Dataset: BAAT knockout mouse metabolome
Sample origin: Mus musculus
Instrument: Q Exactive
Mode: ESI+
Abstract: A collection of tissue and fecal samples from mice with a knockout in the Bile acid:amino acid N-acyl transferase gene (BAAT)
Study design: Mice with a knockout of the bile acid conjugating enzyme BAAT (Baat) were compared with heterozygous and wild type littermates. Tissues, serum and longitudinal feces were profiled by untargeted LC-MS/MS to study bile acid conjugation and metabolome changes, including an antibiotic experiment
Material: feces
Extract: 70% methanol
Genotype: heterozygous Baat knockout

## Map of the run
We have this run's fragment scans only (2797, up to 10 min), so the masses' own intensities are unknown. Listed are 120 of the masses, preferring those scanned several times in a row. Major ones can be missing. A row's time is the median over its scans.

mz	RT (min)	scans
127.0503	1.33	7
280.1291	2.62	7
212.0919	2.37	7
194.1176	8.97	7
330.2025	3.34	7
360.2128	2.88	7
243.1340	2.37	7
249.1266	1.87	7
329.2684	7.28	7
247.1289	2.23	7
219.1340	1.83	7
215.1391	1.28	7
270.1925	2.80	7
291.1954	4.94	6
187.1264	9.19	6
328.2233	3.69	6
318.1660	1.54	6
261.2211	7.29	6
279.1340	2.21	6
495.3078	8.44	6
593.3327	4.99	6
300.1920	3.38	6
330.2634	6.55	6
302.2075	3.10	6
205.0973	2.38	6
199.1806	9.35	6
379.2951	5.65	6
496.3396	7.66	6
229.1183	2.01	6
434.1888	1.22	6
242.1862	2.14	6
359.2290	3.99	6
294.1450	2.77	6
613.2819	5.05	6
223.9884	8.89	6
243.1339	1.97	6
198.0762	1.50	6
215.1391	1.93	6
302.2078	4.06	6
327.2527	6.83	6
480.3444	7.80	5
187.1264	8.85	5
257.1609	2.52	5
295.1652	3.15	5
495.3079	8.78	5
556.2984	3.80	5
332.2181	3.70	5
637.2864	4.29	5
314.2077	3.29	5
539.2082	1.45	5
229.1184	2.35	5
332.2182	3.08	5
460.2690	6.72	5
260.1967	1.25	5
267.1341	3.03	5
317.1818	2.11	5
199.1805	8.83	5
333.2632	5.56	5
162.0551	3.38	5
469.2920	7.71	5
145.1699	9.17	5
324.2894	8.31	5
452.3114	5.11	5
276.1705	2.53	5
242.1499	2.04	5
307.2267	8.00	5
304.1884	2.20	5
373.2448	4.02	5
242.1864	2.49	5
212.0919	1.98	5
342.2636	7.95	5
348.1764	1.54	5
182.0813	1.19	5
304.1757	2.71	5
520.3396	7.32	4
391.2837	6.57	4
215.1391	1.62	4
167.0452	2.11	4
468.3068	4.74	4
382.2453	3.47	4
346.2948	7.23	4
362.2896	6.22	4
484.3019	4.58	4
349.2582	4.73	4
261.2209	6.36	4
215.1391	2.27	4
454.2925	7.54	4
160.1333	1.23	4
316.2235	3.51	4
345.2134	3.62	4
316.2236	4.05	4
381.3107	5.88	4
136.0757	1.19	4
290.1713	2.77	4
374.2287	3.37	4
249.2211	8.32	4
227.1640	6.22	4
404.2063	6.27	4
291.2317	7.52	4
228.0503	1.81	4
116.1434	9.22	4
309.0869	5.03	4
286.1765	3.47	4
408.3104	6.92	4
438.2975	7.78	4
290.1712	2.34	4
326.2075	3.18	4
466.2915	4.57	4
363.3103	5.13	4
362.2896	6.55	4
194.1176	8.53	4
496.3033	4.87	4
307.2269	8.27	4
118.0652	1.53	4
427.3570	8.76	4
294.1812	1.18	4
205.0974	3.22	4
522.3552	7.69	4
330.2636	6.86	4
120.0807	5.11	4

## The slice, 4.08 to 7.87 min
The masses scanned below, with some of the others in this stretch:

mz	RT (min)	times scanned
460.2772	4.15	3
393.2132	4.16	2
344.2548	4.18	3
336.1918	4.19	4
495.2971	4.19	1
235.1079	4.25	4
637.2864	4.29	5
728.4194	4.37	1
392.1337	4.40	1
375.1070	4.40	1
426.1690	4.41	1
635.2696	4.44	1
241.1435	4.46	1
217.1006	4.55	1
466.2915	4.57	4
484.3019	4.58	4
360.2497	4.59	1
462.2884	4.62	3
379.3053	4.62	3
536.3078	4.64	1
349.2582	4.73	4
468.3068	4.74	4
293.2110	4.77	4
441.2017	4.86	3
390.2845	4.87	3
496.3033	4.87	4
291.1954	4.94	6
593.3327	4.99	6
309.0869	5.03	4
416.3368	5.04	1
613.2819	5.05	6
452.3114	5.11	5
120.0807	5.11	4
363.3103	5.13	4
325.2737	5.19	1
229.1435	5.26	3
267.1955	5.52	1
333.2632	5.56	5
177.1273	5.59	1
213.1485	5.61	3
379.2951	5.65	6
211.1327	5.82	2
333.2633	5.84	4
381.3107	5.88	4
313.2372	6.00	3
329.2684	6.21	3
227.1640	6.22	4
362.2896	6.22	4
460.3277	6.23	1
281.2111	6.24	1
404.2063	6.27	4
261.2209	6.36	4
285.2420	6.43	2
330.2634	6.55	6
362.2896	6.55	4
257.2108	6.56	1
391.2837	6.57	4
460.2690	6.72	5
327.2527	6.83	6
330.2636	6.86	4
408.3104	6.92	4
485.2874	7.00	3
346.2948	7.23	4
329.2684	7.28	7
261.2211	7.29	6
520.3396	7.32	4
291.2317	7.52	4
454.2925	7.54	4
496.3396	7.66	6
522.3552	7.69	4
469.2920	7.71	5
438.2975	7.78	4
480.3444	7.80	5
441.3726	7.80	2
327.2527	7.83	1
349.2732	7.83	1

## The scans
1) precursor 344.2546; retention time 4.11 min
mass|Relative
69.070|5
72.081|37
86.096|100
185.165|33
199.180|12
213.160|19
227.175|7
[M+H]+ of C17H33N3O4; a weak lead is Val-Leu-Ile, CCC(C)C(NC(=O)C(CC(C)C)NC(=O)C(N)C(C)C)C(=O)O or something close to it. Likely class: Polypeptides.
Assigned peaks:
  m/z 227.175 C12H23N2O2+ loss of C5H11NO2
  m/z 213.160 C11H21N2O2+ loss of C6H13NO2
  m/z 199.180 C11H23N2O+ loss of C6H11NO3
  m/z 185.165 C10H21N2O+ loss of C7H13NO3
  m/z 86.096 C5H12N+
  m/z 72.081 C4H10N+
  m/z 69.070 C5H9+

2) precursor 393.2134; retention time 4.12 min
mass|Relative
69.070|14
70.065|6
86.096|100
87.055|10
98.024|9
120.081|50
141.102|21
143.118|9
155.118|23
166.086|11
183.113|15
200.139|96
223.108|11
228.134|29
[M+H]+ of C19H28N4O5; a weak lead is Asn-Ile-Phe, CCC(C)C(NC(=O)C(N)CC(N)=O)C(=O)NC(Cc1ccccc1)C(=O)O or something close to it. Likely class: Polypeptides.
Possible structures for C19H28N4O5 [M+H]+ (probability):
  Asn-Ile-Phe, CCC(C)C(NC(=O)C(N)CC(N)=O)C(=O)NC(Cc1ccccc1)C(=O)O: 0.10
  Asn-Leu-Phe, CC(C)CC(NC(=O)C(N)CC(N)=O)C(=O)NC(Cc1ccccc1)C(=O)O: 0.08
  other: 0.82
Assigned peaks:
  m/z 228.134 C10H18N3O3+ loss of C9H11NO2
  m/z 223.108 C11H15N2O3+ loss of C8H14N2O2
  m/z 200.139 C9H18N3O2+ loss of C10H11NO3
  m/z 183.113 C9H15N2O2+
  m/z 166.086 C9H12NO2+
  m/z 155.118 C8H15N2O+
  m/z 143.118 C7H15N2O+
  m/z 141.102 C7H13N2O+
  m/z 120.081 C8H10N+
  m/z 98.024 C4H4NO2+
  m/z 87.055 C3H7N2O+
  m/z 86.096 C5H12N+
  m/z 70.065 C4H8N+
  m/z 69.070 C5H9+

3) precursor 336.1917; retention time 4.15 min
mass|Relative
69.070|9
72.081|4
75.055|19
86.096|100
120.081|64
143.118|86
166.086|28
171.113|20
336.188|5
Likely formula C17H25N3O4 ([M+H]+, ion C17H26N3O4+).
Possible structures for C17H25N3O4 [M+H]+ (probability):
  Gly-Ile-Phe, CCC(C)C(NC(=O)CN)C(=O)NC(Cc1ccccc1)C(=O)O: 0.22
  Gly-Leu-Phe, CC(C)CC(NC(=O)CN)C(=O)NC(Cc1ccccc1)C(=O)O: 0.19
  other: 0.59
Assigned peaks:
  m/z 336.188 precursor
  m/z 171.113 C8H15N2O2+ loss of C9H11NO2
  m/z 166.086 C9H12NO2+ loss of C8H14N2O2
  m/z 143.118 C7H15N2O+ loss of C10H11NO3
  m/z 120.081 C8H10N+
  m/z 86.096 C5H12N+
  m/z 75.055 C2H7N2O+
  m/z 72.081 C4H10N+
  m/z 69.070 C5H9+

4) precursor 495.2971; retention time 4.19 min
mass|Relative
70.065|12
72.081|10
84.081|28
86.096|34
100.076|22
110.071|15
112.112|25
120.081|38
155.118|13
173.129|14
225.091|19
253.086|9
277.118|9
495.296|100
Likely formula C28H38N4O4 ([M+H]+, ion C28H39N4O4+).
Possible structures for C28H38N4O4 [M+H]+ (probability):
  O=C1CC2NCCCNCCCCN(CCCN1)C(=O)CCc1ccc(O)c(c1)Oc1ccc2cc1 (in silico): 0.19
  other: 0.81
Assigned peaks:
  m/z 495.296 precursor
  m/z 277.118 C14H17N2O4+
  m/z 253.086 C16H13O3+
  m/z 225.091 C15H13O2+
  m/z 173.129 C8H17N2O2+
  m/z 155.118 C8H15N2O+
  m/z 120.081 C8H10N+
  m/z 112.112 C7H14N+
  m/z 110.071 C5H8N3+
  m/z 100.076 C5H10NO+
  m/z 86.096 C5H12N+
  m/z 84.081 C5H10N+
  m/z 72.081 C4H10N+
  m/z 70.065 C4H8N+

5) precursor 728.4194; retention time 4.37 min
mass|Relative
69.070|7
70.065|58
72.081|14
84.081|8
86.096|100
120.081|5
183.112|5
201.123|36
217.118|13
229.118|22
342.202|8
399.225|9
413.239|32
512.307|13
Likely formula C33H57N7O11 ([M+H]+, ion C33H58N7O11+). Likely class: Polypeptides.
Assigned peaks:
  m/z 342.202 C16H28N3O5+
  m/z 229.118 C10H17N2O4+
  m/z 217.118 C9H17N2O4+
  m/z 201.123 C9H17N2O3+
  m/z 183.112 C9H15N2O2+
  m/z 120.081 C8H10N+
  m/z 86.096 C5H12N+
  m/z 84.081 C5H10N+
  m/z 72.081 C4H10N+
  m/z 70.065 C4H8N+
  m/z 69.070 C5H9+

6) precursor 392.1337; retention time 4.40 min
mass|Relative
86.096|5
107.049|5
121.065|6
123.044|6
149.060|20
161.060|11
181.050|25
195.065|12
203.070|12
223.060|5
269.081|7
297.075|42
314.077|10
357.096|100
The ion is C19H22NO8+.
Assigned peaks:
  m/z 357.096 C19H17O7+ loss of H2O + NH3
  m/z 314.077 C17H14O6+•
  m/z 297.075 C17H13O5+
  m/z 269.081 C16H13O4+ loss of C3H9NO4
  m/z 223.060 C11H11O5+ loss of C8H11NO3
  m/z 203.070 C12H11O3+ loss of C7H11NO5
  m/z 195.065 C10H11O4+ loss of C9H11NO4
  m/z 181.050 C9H9O4+
  m/z 161.060 C10H9O2+
  m/z 149.060 C9H9O2+
  m/z 123.044 C7H7O2+
  m/z 121.065 C8H9O+
  m/z 107.049 C7H7O+

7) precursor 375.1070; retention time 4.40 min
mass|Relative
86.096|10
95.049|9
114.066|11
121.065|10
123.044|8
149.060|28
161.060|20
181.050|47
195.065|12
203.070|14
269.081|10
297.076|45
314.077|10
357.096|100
Likely formula C19H18O8 ([M+H]+, ion C19H19O8+).
Assigned peaks:
  m/z 357.096 C19H17O7+ loss of H2O
  m/z 314.077 C17H14O6+•
  m/z 297.076 C17H13O5+ loss of C2H6O3
  m/z 269.081 C16H13O4+ loss of C3H6O4
  m/z 203.070 C12H11O3+ loss of C7H8O5
  m/z 195.065 C10H11O4+ loss of C9H8O4
  m/z 181.050 C9H9O4+ loss of C10H10O4
  m/z 161.060 C10H9O2+
  m/z 149.060 C9H9O2+
  m/z 123.044 C7H7O2+
  m/z 121.065 C8H9O+
  m/z 95.049 C6H7O+

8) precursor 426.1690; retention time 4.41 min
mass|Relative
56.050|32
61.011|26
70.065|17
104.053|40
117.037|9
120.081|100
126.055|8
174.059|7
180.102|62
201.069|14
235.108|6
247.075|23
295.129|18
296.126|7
Likely formula C19H27N3O6S ([M+H]+, ion C19H28N3O6S+). Likely class: Polypeptides.
Possible structures for C19H27N3O6S [M+H]+ (probability):
  COC(=O)C(Cc1ccccc1)NC(=O)C(CC(=O)O)NC(=O)C(N)CCSC (in silico): 0.21
  other: 0.79
Assigned peaks:
  m/z 296.126 C10H22N3O5S+ loss of C9H6O
  m/z 295.129 C14H19N2O5+ loss of C5H9NOS
  m/z 235.108 C12H15N2O3+ loss of C7H13NO3S
  m/z 180.102 C10H14NO2+
  m/z 174.059 C7H12NO2S+
  m/z 126.055 C6H8NO2+
  m/z 120.081 C8H10N+
  m/z 117.037 C5H9OS+
  m/z 104.053 C4H10NS+
  m/z 70.065 C4H8N+
  m/z 61.011 C2H5S+
  m/z 56.050 C3H6N+

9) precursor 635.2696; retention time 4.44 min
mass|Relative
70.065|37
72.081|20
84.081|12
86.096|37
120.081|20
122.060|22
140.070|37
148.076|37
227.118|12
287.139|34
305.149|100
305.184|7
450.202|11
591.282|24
Likely formula C33H38N4O9 ([M+H]+, ion C33H39N4O9+). Likely class: Tetrapyrroles and derivatives.
Assigned peaks:
  m/z 591.282 C32H39N4O7+ loss of CO2
  m/z 450.202 C25H28N3O5+ loss of C8H11NO4
  m/z 305.149 C16H21N2O4+
  m/z 287.139 C16H19N2O3+
  m/z 227.118 C14H15N2O+
  m/z 148.076 C9H10NO+
  m/z 140.070 C7H10NO2+
  m/z 122.060 C7H8NO+
  m/z 120.081 C8H10N+
  m/z 86.096 C5H12N+
  m/z 84.081 C5H10N+
  m/z 72.081 C4H10N+
  m/z 70.065 C4H8N+

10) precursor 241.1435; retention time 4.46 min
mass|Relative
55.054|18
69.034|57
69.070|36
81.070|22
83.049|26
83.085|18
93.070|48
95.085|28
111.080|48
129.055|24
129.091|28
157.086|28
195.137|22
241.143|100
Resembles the [M+H-H2O]+ spectrum of FA 13:1;O2 (m/z 227.1642); the precursor differs by +O -H2. 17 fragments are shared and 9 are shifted. Ion formula C13H21O4+. The scaffold is a hypothesis.
Assigned peaks:
  m/z 241.143 precursor
  m/z 195.137 C12H19O2+ loss of CH2O2
  m/z 129.091 C7H13O2+ loss of C6H8O2
  m/z 129.055 C6H9O3+ loss of C7H12O
  m/z 111.080 C7H11O+ loss of C6H10O3
  m/z 95.085 C7H11+ loss of C6H10O4
  m/z 93.070 C7H9+ loss of C6H12O4
  m/z 83.085 C6H11+ loss of C7H10O4
  m/z 83.049 C5H7O+ loss of C8H14O3
  m/z 81.070 C6H9+ loss of C7H12O4
  m/z 69.070 C5H9+ loss of C8H12O4
  m/z 69.034 C4H5O+ loss of C9H16O3
  m/z 55.054 C4H7+ loss of C9H14O4

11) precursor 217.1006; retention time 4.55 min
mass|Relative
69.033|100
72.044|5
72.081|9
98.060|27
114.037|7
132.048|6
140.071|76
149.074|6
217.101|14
Ion formula probably C9H17N2O2S+. Likely class: Carboxylic acids and derivatives.
Assigned peaks:
  m/z 217.101 precursor
  m/z 149.074 C5H13N2OS+ loss of C4H4O
  m/z 140.071 C7H10NO2+ loss of C2H7NS
  m/z 132.048 C5H10NOS+ loss of C4H7NO
  m/z 114.037 C5H8NS+ loss of C4H9NO2
  m/z 98.060 C5H8NO+ loss of C4H9NOS
  m/z 72.081 C4H10N+ loss of C5H7NO2S
  m/z 72.044 C3H6NO+ loss of C6H11NOS
  m/z 69.033 C4H5O+ loss of C5H12N2OS

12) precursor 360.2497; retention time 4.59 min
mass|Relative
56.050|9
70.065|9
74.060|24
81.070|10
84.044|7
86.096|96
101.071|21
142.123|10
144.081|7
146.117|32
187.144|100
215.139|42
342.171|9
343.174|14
Likely formula C17H33N3O5 ([M+H]+, ion C17H34N3O5+). Likely class: Polypeptides.
Assigned peaks:
  m/z 215.139 C10H19N2O3+ loss of C7H15NO2
  m/z 187.144 C9H19N2O2+ loss of C8H15NO3
  m/z 146.117 C7H16NO2+
  m/z 144.081 C10H10N+
  m/z 142.123 C8H16NO+
  m/z 101.071 C4H9N2O+
  m/z 86.096 C5H12N+
  m/z 84.044 C4H6NO+
  m/z 81.070 C6H9+
  m/z 74.060 C3H8NO+
  m/z 70.065 C4H8N+
  m/z 56.050 C3H6N+

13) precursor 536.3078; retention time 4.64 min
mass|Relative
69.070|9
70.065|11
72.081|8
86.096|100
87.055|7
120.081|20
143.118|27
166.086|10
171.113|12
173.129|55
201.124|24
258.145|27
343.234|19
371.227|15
Likely formula C26H41N5O7 ([M+H]+, ion C26H42N5O7+). Likely class: Polypeptides.
Assigned peaks:
  m/z 343.234 C16H31N4O4+ loss of C10H11NO3
  m/z 258.145 C11H20N3O4+
  m/z 201.124 C9H17N2O3+
  m/z 173.129 C8H17N2O2+
  m/z 171.113 C8H15N2O2+
  m/z 166.086 C9H12NO2+
  m/z 143.118 C7H15N2O+
  m/z 120.081 C8H10N+
  m/z 87.055 C3H7N2O+
  m/z 86.096 C5H12N+
  m/z 72.081 C4H10N+
  m/z 70.065 C4H8N+
  m/z 69.070 C5H9+

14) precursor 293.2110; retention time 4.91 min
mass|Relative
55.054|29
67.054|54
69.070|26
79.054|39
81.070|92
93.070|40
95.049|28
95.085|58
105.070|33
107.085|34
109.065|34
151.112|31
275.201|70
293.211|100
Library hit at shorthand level: FA 18:2;O3 | C18H32O5 | [M+H-2H2O]+. Class: fatty acid.
Assigned peaks:
  m/z 293.211 precursor
  m/z 275.201 C18H27O2+ loss of H2O
  m/z 151.112 C10H15O+ loss of C8H14O2
  m/z 109.065 C7H9O+ loss of C11H20O2
  m/z 107.085 C8H11+ loss of C10H18O3
  m/z 105.070 C8H9+ loss of C10H20O3
  m/z 95.085 C7H11+ loss of C11H18O3
  m/z 95.049 C6H7O+ loss of C12H22O2
  m/z 93.070 C7H9+
  m/z 81.070 C6H9+
  m/z 79.054 C6H7+
  m/z 69.070 C5H9+
  m/z 67.054 C5H7+
  m/z 55.054 C4H7+

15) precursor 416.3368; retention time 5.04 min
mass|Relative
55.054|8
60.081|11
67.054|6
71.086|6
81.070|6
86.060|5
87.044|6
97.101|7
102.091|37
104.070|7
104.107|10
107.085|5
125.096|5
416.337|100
Ion formula probably C23H46NO5+.
Assigned peaks:
  m/z 416.337 precursor
  m/z 125.096 C8H13O+
  m/z 107.085 C8H11+
  m/z 104.107 C5H14NO+
  m/z 104.070 C4H10NO2+
  m/z 102.091 C5H12NO+
  m/z 97.101 C7H13+
  m/z 87.044 C4H7O2+
  m/z 86.060 C4H8NO+
  m/z 81.070 C6H9+
  m/z 71.086 C5H11+
  m/z 67.054 C5H7+
  m/z 60.081 C3H10N+
  m/z 55.054 C4H7+

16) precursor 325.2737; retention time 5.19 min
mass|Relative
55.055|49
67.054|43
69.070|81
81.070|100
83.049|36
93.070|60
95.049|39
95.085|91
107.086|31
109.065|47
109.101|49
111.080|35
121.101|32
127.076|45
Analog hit: FA 18:1;O2 | [M+H-H2O]+ | delta +28.0313 | +C2H4. 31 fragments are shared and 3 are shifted. That gives C20H37O3+. Treat the relationship as a lead only.
Assigned peaks:
  m/z 121.101 C9H13+
  m/z 111.080 C7H11O+
  m/z 109.101 C8H13+
  m/z 107.086 C8H11+
  m/z 95.085 C7H11+
  m/z 93.070 C7H9+
  m/z 83.049 C5H7O+
  m/z 81.070 C6H9+
  m/z 69.070 C5H9+
  m/z 67.054 C5H7+
  m/z 55.055 C4H7+

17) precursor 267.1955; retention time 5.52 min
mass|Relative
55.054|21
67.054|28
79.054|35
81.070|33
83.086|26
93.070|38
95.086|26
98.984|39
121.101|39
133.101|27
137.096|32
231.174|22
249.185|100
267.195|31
The ion is C16H27O3+.
Assigned peaks:
  m/z 267.195 precursor
  m/z 249.185 C16H25O2+ loss of H2O
  m/z 231.174 C16H23O+ loss of 2 H2O
  m/z 137.096 C9H13O+ loss of C7H14O2
  m/z 133.101 C10H13+ loss of C6H14O3
  m/z 121.101 C9H13+ loss of C7H14O3
  m/z 95.086 C7H11+ loss of C9H16O3
  m/z 93.070 C7H9+ loss of C9H18O3
  m/z 83.086 C6H11+ loss of C10H16O3
  m/z 81.070 C6H9+ loss of C10H18O3
  m/z 79.054 C6H7+ loss of C10H20O3
  m/z 67.054 C5H7+
  m/z 55.054 C4H7+

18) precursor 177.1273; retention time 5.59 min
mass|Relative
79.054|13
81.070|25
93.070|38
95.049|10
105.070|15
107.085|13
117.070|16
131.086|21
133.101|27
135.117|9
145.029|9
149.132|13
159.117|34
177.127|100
The ion is C12H17O+.
Assigned peaks:
  m/z 177.127 precursor
  m/z 159.117 C12H15+ loss of H2O
  m/z 149.132 C11H17+ loss of CO
  m/z 135.117 C10H15+ loss of C2H2O
  m/z 133.101 C10H13+ loss of C2H4O
  m/z 131.086 C10H11+ loss of C2H6O
  m/z 117.070 C9H9+ loss of C3H8O
  m/z 107.085 C8H11+ loss of C4H6O
  m/z 105.070 C8H9+ loss of C4H8O
  m/z 95.049 C6H7O+ loss of C6H10
  m/z 93.070 C7H9+ loss of C5H8O
  m/z 81.070 C6H9+ loss of C6H8O
  m/z 79.054 C6H7+ loss of C6H10O

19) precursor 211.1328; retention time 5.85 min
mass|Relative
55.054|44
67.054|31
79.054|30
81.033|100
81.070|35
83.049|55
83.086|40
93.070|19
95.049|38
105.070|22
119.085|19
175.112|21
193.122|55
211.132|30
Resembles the [M+H-H2O]+ spectrum of Dodecanedioic acid (O=C(O)CCCCCCCCCCC(=O)O, m/z 213.1485); the precursor differs by -H2. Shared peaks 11, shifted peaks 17. Ion formula C12H19O3+. The scaffold is a hypothesis.
Assigned peaks:
  m/z 211.132 precursor
  m/z 119.085 C9H11+ loss of C3H8O3
  m/z 105.070 C8H9+ loss of C4H10O3
  m/z 95.049 C6H7O+ loss of C6H12O2
  m/z 93.070 C7H9+ loss of C5H10O3
  m/z 83.086 C6H11+ loss of C6H8O3
  m/z 83.049 C5H7O+ loss of C7H12O2
  m/z 81.070 C6H9+ loss of C6H10O3
  m/z 81.033 C5H5O+ loss of C7H14O2
  m/z 79.054 C6H7+ loss of C6H12O3
  m/z 67.054 C5H7+ loss of C7H12O3
  m/z 55.054 C4H7+ loss of C8H12O3

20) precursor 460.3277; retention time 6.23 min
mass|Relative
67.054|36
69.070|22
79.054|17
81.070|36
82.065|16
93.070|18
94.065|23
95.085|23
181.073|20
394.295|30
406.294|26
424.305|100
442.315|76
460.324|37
The ion is C24H46NO7+.
Assigned peaks:
  m/z 460.324 precursor
  m/z 442.315 C24H44NO6+ loss of H2O
  m/z 424.305 C24H42NO5+ loss of 2 H2O
  m/z 406.294 C24H40NO4+ loss of 3 H2O
  m/z 394.295 C23H40NO4+
  m/z 181.073 C9H11NO3+•
  m/z 95.085 C7H11+
  m/z 94.065 C6H8N+
  m/z 93.070 C7H9+
  m/z 82.065 C5H8N+
  m/z 81.070 C6H9+
  m/z 79.054 C6H7+
  m/z 69.070 C5H9+
  m/z 67.054 C5H7+

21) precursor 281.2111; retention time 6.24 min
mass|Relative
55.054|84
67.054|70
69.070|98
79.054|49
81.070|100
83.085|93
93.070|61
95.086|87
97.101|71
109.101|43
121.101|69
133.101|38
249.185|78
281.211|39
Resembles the [M+H-H2O]+ spectrum of MG 16:1 (m/z 311.2581); the precursor differs by -C2H6. 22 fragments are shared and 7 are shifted. Ion formula C17H29O3+. The link is tentative.
Assigned peaks:
  m/z 281.211 precursor
  m/z 133.101 C10H13+ loss of C7H16O3
  m/z 121.101 C9H13+ loss of C8H16O3
  m/z 109.101 C8H13+ loss of C9H16O3
  m/z 97.101 C7H13+ loss of C10H16O3
  m/z 95.086 C7H11+ loss of C10H18O3
  m/z 93.070 C7H9+ loss of C10H20O3
  m/z 83.085 C6H11+ loss of C11H18O3
  m/z 81.070 C6H9+
  m/z 79.054 C6H7+
  m/z 69.070 C5H9+
  m/z 67.054 C5H7+
  m/z 55.054 C4H7+

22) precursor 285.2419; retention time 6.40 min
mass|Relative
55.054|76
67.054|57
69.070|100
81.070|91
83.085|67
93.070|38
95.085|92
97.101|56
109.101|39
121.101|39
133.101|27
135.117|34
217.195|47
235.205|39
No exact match. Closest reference: Methyl 12-hydroxyoctadecanoate, CCCCCCC(O)CCCCCCCCCCC(=O)OC ([M+H]+ 315.2894), shifted by -30.0470 (-C2H6). (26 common, 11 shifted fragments) So [M+H]+ of C17H32O3. Treat the relationship as a lead only.
Assigned peaks:
  m/z 235.205 C16H27O+
  m/z 217.195 C16H25+
  m/z 135.117 C10H15+
  m/z 133.101 C10H13+
  m/z 121.101 C9H13+
  m/z 109.101 C8H13+ loss of C9H20O3
  m/z 97.101 C7H13+ loss of C10H20O3
  m/z 95.085 C7H11+ loss of C10H22O3
  m/z 93.070 C7H9+
  m/z 83.085 C6H11+
  m/z 81.070 C6H9+
  m/z 69.070 C5H9+
  m/z 67.054 C5H7+
  m/z 55.054 C4H7+

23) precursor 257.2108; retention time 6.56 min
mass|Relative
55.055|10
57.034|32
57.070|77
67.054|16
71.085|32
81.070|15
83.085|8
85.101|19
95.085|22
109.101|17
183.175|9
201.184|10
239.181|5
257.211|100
The ion is C15H29O3+. Likely class: Glycerolipids.
Assigned peaks:
  m/z 257.211 precursor
  m/z 201.184 C12H25O2+ loss of C3H4O
  m/z 183.175 C12H23O+ loss of C3H6O2
  m/z 109.101 C8H13+ loss of C7H16O3
  m/z 95.085 C7H11+ loss of C8H18O3
  m/z 85.101 C6H13+ loss of C9H16O3
  m/z 83.085 C6H11+ loss of C9H18O3
  m/z 81.070 C6H9+ loss of C9H20O3
  m/z 71.085 C5H11+ loss of C10H18O3
  m/z 67.054 C5H7+ loss of C10H22O3
  m/z 57.070 C4H9+
  m/z 57.034 C3H5O+
  m/z 55.055 C4H7+

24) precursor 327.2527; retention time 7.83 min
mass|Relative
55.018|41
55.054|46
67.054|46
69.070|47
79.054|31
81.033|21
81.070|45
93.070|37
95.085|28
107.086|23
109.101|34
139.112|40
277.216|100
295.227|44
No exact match. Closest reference: FA 18:1;O methyl ester ([M+H-H2O]+ 295.2632), shifted by +31.9898 (+O2). 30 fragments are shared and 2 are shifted. Ion formula C19H35O4+. The link is tentative.
Assigned peaks:
  m/z 295.227 C18H31O3+ loss of CH4O
  m/z 277.216 C18H29O2+
  m/z 139.112 C9H15O+ loss of C10H20O3
  m/z 109.101 C8H13+
  m/z 107.086 C8H11+
  m/z 95.085 C7H11+
  m/z 93.070 C7H9+
  m/z 81.070 C6H9+
  m/z 79.054 C6H7+
  m/z 69.070 C5H9+
  m/z 67.054 C5H7+
  m/z 55.054 C4H7+

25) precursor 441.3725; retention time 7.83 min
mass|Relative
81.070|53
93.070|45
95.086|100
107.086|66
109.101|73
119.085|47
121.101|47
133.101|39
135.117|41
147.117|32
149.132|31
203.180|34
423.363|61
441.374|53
The ion is C30H49O2+.
Assigned peaks:
  m/z 441.374 precursor
  m/z 423.363 C30H47O+ loss of H2O
  m/z 203.180 C15H23+
  m/z 149.132 C11H17+
  m/z 147.117 C11H15+
  m/z 135.117 C10H15+
  m/z 133.101 C10H13+
  m/z 121.101 C9H13+
  m/z 119.085 C9H11+
  m/z 109.101 C8H13+
  m/z 107.086 C8H11+
  m/z 95.086 C7H11+
  m/z 93.070 C7H9+
  m/z 81.070 C6H9+

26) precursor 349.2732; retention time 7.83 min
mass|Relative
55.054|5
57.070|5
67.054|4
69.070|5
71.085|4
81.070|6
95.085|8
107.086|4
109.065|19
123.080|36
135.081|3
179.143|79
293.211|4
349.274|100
The ion is C22H37O3+. Likely class: Fatty Acyls.
Assigned peaks:
  m/z 349.274 precursor
  m/z 293.211 C18H29O3+ loss of C4H8
  m/z 179.143 C12H19O+ loss of C10H18O2
  m/z 135.081 C9H11O+
  m/z 123.080 C8H11O+
  m/z 109.065 C7H9O+
  m/z 107.086 C8H11+
  m/z 95.085 C7H11+
  m/z 81.070 C6H9+
  m/z 71.085 C5H11+
  m/z 69.070 C5H9+
  m/z 67.054 C5H7+
  m/z 57.070 C4H9+
  m/z 55.054 C4H7+

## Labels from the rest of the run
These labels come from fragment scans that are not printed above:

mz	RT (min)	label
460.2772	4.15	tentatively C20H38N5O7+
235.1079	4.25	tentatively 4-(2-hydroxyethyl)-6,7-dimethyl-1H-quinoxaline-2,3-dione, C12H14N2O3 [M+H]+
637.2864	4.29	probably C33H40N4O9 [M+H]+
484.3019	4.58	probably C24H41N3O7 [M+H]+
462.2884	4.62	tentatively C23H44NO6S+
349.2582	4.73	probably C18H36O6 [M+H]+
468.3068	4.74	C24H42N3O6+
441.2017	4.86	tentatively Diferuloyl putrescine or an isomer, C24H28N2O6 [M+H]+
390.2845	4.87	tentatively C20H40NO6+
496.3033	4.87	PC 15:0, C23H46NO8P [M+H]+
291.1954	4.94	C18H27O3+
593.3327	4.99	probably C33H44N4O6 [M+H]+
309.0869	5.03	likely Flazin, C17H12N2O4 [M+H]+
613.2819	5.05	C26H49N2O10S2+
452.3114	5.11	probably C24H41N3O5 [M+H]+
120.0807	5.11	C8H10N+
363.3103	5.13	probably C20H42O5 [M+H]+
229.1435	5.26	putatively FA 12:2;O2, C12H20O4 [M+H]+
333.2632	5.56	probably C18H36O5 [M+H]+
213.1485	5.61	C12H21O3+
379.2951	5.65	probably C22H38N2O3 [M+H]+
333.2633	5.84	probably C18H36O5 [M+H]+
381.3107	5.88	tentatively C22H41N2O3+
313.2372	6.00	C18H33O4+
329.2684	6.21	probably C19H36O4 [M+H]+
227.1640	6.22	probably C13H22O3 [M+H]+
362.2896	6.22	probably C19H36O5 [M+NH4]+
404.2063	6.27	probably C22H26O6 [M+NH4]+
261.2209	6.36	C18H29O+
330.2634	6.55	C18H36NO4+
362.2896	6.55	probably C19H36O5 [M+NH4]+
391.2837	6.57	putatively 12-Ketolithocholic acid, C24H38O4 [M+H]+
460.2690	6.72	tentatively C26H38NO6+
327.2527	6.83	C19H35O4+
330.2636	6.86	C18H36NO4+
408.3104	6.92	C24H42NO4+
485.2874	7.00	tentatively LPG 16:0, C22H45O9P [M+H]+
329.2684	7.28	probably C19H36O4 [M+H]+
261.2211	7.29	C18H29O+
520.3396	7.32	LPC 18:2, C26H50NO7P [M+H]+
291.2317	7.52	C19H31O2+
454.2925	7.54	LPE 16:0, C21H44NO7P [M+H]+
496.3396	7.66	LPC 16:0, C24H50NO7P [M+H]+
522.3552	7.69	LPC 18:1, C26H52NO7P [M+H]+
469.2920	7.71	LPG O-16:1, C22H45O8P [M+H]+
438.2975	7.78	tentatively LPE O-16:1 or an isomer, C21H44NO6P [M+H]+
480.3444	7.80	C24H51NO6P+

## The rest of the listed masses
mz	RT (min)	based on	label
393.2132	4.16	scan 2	tentatively Asn-Ile-Phe or an isomer, C19H28N4O5 [M+H]+
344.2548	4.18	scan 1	tentatively Val-Leu-Ile or an isomer, C17H33N3O4 [M+H]+
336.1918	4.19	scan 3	probably C17H25N3O4 [M+H]+
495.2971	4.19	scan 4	probably C28H38N4O4 [M+H]+
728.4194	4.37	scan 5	probably C33H57N7O11 [M+H]+
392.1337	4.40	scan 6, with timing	probably [M+NH4]+ of the molecule that gives 375.1070 (C19H18O8)
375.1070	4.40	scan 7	probably C19H18O8 [M+H]+
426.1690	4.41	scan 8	probably C19H27N3O6S [M+H]+
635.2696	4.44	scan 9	probably C33H38N4O9 [M+H]+
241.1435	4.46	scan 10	C13H21O4+
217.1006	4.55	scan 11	tentatively C9H17N2O2S+
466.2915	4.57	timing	probably [M+H-H2O]+ of the molecule that gives 484.3019 (C24H41N3O7)
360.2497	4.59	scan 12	probably C17H33N3O5 [M+H]+
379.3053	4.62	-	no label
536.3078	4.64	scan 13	probably C26H41N5O7 [M+H]+
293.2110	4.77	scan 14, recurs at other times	putatively FA 18:2;O3, C18H32O5 [M+H-2H2O]+ (perhaps background, or a peak's tail)
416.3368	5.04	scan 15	tentatively C23H46NO5+
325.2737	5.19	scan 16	C20H37O3+
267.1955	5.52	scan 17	C16H27O3+
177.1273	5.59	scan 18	C12H17O+
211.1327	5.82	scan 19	C12H19O3+
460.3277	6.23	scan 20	C24H46NO7+
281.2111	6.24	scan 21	C17H29O3+
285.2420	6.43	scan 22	probably C17H32O3 [M+H]+
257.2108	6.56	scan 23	C15H29O3+
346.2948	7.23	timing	probably [M+NH4]+ of the molecule that gives 329.2684 (C19H36O4)
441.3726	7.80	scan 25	C30H49O2+
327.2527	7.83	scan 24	C19H35O4+
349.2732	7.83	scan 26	C22H37O3+

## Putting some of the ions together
- At 4.40 min, 2 masses probably come from one molecule, C19H18O8: 375.1070 [M+H]+ and 392.1337 [M+NH4]+.
- At 4.58 min, 2 masses probably come from one molecule, C24H41N3O7: 484.3019 [M+H]+ and 466.2915 [M+H-H2O]+.
- At 7.28 min, 2 masses probably come from one molecule, C19H36O4: 329.2684 [M+H]+ and 346.2948 [M+NH4]+.